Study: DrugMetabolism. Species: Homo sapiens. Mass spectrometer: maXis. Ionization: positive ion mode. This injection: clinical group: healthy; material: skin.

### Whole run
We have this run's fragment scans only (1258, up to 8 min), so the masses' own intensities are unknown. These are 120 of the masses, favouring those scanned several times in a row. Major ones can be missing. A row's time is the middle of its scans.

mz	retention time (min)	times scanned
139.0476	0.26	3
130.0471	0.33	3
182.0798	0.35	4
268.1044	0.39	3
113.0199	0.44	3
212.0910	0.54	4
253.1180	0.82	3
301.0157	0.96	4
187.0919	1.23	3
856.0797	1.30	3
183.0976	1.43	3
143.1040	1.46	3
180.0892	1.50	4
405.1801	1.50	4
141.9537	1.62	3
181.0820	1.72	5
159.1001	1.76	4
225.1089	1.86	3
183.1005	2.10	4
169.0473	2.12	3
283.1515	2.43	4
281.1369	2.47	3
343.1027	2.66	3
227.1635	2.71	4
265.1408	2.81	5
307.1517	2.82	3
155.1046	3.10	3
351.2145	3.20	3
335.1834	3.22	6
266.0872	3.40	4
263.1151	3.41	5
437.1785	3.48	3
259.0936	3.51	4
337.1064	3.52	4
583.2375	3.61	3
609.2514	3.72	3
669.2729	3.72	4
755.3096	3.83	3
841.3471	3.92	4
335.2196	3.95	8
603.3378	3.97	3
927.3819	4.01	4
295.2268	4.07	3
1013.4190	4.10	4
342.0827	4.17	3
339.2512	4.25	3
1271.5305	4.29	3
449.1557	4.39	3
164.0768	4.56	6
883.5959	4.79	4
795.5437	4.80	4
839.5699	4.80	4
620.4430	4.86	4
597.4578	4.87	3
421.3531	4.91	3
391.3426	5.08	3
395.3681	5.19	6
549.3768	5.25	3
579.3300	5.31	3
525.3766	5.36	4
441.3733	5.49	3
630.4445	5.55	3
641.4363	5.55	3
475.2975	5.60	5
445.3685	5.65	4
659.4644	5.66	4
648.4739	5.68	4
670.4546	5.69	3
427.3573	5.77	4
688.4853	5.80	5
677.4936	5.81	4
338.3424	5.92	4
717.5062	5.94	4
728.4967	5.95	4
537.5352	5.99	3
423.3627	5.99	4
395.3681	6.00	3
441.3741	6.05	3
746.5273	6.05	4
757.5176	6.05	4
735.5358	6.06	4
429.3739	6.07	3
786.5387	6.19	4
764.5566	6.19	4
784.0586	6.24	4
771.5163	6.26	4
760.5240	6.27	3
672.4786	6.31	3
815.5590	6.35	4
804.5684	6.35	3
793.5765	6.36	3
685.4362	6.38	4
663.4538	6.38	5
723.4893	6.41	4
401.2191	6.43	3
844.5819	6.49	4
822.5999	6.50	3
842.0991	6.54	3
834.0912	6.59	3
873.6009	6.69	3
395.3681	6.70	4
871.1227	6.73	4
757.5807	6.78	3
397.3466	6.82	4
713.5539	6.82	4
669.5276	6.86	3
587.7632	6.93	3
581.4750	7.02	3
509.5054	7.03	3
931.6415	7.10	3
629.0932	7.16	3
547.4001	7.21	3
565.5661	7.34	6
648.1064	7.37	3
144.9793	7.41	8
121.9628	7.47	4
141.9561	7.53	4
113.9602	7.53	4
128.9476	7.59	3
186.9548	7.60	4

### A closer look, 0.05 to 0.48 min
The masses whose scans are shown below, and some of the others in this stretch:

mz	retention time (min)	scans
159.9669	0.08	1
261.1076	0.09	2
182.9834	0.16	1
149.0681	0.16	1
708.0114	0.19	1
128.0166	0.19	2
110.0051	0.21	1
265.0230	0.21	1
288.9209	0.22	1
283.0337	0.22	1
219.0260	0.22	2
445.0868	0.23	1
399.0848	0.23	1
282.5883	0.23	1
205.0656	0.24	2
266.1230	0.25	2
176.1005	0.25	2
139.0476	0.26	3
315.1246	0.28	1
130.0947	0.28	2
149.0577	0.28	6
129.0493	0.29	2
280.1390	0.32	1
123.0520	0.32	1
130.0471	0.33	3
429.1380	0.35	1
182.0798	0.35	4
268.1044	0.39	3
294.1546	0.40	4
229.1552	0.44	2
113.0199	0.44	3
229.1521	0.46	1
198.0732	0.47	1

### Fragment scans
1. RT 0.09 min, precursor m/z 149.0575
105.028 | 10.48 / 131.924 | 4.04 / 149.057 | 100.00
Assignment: Composition C7H10NaO2+; not identified further. A better scan would help confirm this.

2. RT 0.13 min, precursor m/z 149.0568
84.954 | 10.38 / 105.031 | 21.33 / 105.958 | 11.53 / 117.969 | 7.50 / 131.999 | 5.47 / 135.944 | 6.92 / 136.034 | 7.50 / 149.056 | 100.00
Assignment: Best ion formula, uncertain: C7H10NaO2+. A better scan would help confirm this.

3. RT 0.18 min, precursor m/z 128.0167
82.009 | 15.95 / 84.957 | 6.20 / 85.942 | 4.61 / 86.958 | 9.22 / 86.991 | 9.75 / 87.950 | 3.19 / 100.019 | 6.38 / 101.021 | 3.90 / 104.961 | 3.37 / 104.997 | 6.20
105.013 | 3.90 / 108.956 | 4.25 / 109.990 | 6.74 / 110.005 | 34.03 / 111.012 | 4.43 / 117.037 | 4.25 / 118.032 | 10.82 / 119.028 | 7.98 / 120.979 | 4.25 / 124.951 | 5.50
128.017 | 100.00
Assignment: Composition C5H6NOS+; not identified further. A better scan would help confirm this.

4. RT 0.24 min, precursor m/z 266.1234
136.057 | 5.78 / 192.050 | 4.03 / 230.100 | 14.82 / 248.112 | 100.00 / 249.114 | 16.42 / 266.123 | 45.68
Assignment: C10H20NO7+; most likely C10H19NO7 as [M+H]+. No structure assigned. Class: Carboxylic acids and derivatives. A better scan would help confirm this.
Candidates for C10H19NO7 [M+H]+, with the chance of each:
1-[(3-carboxypropyl)amino]-1-deoxy-fructofuranose, O=C(O)CCCNCC1(O)OC(CO)C(O)C1O (0.27)
O=C(O)CCCNCC1(O)OCC(O)C(O)C1O (0.08)
O=C(O)CCCNC1C(O)OC(CO)C(O)C1O (0.05)
O=C(O)CCCNCC(=O)C(O)C(O)C(O)CO (0.03)
O=C(O)CCCNCC1OC(O)(CO)C(O)C1O (0.03)
none of these (0.54)
Peak formulas, by exact mass:
192.050 = C6H10NO6+ loss of C4H10O
230.100 = C10H16NO5+ loss of 2 H2O
248.112 = C10H18NO6+ loss of H2O
266.123 = precursor

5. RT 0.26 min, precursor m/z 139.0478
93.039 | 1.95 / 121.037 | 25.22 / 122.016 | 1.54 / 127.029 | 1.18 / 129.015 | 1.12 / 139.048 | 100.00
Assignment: Composition C4H8N2NaO2+; not identified further. A better scan would help confirm this.
Peak formulas, by exact mass:
121.037 = C4H6N2NaO+ loss of H2O
139.048 = precursor

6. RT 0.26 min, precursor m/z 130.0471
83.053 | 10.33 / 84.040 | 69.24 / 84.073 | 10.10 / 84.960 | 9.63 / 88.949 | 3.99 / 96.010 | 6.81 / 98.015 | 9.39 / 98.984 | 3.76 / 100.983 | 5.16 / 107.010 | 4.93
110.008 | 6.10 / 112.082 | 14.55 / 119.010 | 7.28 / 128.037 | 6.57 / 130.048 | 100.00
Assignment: Best ion formula, uncertain: C3H9NNaO3+. A better scan would help confirm this.

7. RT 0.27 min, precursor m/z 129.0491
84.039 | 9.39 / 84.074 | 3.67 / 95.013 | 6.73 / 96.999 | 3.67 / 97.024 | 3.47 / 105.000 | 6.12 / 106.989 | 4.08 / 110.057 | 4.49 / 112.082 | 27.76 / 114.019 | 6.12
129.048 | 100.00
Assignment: Losses from the precursor: CH4O to 97.024. Formula: undetermined. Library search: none.

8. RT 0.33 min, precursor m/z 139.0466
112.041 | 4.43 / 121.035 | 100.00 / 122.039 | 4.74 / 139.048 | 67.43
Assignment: Best ion formula, uncertain: C4H8N2NaO2+.
Peak formulas, by exact mass:
121.035 = C4H6N2NaO+ loss of H2O
139.048 = precursor

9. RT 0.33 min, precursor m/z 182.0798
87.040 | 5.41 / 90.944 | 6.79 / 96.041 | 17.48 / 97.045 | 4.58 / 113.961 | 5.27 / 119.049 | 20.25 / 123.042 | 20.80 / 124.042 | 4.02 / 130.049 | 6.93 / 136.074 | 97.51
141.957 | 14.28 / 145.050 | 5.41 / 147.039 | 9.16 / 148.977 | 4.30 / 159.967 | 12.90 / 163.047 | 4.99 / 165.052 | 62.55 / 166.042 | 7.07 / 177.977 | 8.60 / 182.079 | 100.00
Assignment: [M+H]+ of C9H11NO3: Tyrosine, NC(Cc1ccc(O)cc1)C(=O)O. Class: Carboxylic acids and derivatives. A better scan would help confirm this.
Candidates for C9H11NO3 [M+H]+, with the chance of each:
Tyrosine, NC(Cc1ccc(O)cc1)C(=O)O (0.91)
none of these (0.09)
Peak formulas, by exact mass:
119.049 = C8H7O+ loss of CH5NO2
123.042 = C7H7O2+ loss of C2H5NO
130.049 = C5H8NO3+ loss of C4H4
136.074 = C8H10NO+ tyrosine immonium
165.052 = C9H9O3+ loss of NH3
182.079 = precursor

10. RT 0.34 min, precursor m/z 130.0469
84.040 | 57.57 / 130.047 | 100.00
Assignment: Composition C3H9NNaO3+; not identified further. A better scan would help confirm this.
Peak formulas, by exact mass:
84.040 = C2H7NNaO+ loss of CH2O2
130.047 = precursor

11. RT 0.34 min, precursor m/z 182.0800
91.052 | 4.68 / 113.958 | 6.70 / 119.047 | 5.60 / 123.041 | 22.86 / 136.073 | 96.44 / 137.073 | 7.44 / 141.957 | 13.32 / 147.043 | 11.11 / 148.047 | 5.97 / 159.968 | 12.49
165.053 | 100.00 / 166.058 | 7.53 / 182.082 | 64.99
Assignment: Composition C9H12NO3+; not identified further. A better scan would help confirm this.

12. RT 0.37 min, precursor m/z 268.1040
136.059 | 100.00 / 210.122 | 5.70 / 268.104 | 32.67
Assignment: Tentatively Adenosine, Nc1ncnc2c1ncn2C1OC(CO)C(O)C1O or a related isomer (C10H13N5O4, [M+H]+). A better scan would help confirm this.
Candidates for C10H13N5O4 [M+H]+, with the chance of each:
Adenosine, Nc1ncnc2c1ncn2C1OC(CO)C(O)C1O (0.47)
5-[(6-aminopurin-9-yl)methyl]oxolane-2,3,4-triol, Nc1ncnc2c1ncn2CC1OC(O)C(O)C1O (0.03)
none of these (0.50)
Peak formulas, by exact mass:
136.059 = C4H10NO4+
268.104 = precursor

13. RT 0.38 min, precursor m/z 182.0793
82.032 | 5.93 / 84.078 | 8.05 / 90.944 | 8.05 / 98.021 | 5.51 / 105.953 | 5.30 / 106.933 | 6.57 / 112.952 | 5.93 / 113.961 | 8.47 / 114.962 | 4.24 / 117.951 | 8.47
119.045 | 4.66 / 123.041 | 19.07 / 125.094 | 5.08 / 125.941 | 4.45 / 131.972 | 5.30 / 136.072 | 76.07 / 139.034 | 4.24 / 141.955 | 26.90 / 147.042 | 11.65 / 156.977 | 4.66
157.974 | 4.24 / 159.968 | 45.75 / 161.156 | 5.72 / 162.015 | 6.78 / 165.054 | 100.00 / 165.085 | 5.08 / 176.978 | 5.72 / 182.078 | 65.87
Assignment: Best ion formula, uncertain: C9H12NO3+. A better scan would help confirm this.

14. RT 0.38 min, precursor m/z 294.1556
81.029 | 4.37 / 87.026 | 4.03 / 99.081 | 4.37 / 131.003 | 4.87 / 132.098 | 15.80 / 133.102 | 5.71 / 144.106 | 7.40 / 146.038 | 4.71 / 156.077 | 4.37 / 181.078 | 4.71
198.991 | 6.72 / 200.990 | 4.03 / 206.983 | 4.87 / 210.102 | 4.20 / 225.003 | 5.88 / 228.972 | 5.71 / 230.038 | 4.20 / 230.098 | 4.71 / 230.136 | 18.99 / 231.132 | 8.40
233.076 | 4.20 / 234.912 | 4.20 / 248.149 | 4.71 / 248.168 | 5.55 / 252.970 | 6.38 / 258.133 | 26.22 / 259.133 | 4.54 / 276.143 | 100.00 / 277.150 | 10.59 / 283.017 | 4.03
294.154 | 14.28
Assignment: C12H24NO7+; most likely C12H23NO7 as [M+H]+. No structure assigned.
Peak formulas, by exact mass:
99.081 = C6H11O+
230.136 = C11H20NO4+ loss of CH2O2 + H2O
248.149 = C11H22NO5+ loss of CH2O2
258.133 = C12H20NO5+ loss of 2 H2O
276.143 = C12H22NO6+ loss of H2O
294.154 = precursor

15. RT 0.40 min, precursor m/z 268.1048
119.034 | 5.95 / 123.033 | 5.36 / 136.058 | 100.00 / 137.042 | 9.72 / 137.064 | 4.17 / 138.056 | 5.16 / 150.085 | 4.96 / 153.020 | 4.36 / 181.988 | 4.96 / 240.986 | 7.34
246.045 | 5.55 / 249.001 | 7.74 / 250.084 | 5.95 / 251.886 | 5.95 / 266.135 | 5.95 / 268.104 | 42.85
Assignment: Tentatively Adenosine, Nc1ncnc2c1ncn2C1OC(CO)C(O)C1O or a related isomer (C10H13N5O4, [M+H]+). Class: Purine nucleosides.
Candidates for C10H13N5O4 [M+H]+, with the chance of each:
Adenosine, Nc1ncnc2c1ncn2C1OC(CO)C(O)C1O (0.26)
2-(6-aminopurin-9-yl)-5-methoxyoxolane-3,4-diol, COC1OC(n2cnc3c(N)ncnc32)C(O)C1O (0.06)
none of these (0.68)
Peak formulas, by exact mass:
138.056 = C7H8NO2+
268.104 = precursor

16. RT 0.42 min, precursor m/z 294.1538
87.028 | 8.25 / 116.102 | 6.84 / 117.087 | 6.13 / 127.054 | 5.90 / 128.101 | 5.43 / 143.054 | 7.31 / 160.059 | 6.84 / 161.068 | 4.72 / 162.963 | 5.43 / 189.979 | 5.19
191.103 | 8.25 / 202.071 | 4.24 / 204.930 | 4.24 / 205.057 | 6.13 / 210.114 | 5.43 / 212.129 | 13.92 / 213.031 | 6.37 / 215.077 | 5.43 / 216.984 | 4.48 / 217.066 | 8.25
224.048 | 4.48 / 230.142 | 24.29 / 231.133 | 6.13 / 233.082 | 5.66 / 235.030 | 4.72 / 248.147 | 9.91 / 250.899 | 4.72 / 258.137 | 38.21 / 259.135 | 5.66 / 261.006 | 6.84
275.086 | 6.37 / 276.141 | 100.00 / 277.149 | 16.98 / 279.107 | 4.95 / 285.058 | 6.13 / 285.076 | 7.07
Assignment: C12H24NO7+; most likely C12H23NO7 as [M+H]+. No structure assigned.
Peak formulas, by exact mass:
127.054 = C10H7+
160.059 = C6H10NO4+
212.129 = C11H18NO3+
248.147 = C11H22NO5+ loss of CH2O2
276.141 = C12H22NO6+ loss of H2O

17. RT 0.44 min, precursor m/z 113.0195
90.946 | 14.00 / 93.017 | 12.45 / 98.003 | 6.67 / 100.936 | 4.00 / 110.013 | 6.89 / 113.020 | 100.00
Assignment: Likely inorganic or metal-containing ion. A better scan would help confirm this.

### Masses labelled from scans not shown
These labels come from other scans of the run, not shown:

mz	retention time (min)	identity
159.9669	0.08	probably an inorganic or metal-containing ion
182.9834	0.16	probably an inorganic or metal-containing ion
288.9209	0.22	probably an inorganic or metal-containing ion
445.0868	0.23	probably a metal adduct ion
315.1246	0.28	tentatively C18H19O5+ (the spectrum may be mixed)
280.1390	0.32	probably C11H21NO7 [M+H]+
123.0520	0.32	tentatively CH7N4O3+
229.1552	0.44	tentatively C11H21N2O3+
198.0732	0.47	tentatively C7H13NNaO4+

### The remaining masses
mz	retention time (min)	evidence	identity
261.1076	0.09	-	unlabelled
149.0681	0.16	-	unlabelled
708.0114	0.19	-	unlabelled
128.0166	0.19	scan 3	probably C5H6NOS+
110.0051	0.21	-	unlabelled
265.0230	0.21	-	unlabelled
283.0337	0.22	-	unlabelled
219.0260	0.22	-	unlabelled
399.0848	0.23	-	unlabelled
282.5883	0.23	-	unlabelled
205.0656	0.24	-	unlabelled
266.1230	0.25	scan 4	probably C10H19NO7 [M+H]+
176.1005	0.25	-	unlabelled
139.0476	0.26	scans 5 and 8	probably C4H8N2NaO2+
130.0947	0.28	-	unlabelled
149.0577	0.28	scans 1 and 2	probably C7H10NaO2+
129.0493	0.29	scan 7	unlabelled
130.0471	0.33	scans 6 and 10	tentatively C3H9NNaO3+
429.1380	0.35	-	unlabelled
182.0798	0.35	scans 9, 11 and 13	likely Tyrosine, C9H11NO3 [M+H]+
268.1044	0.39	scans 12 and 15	tentatively Adenosine or an isomer, C10H13N5O4 [M+H]+
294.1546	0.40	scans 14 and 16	probably C12H23NO7 [M+H]+
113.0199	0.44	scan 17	probably an inorganic or metal-containing ion
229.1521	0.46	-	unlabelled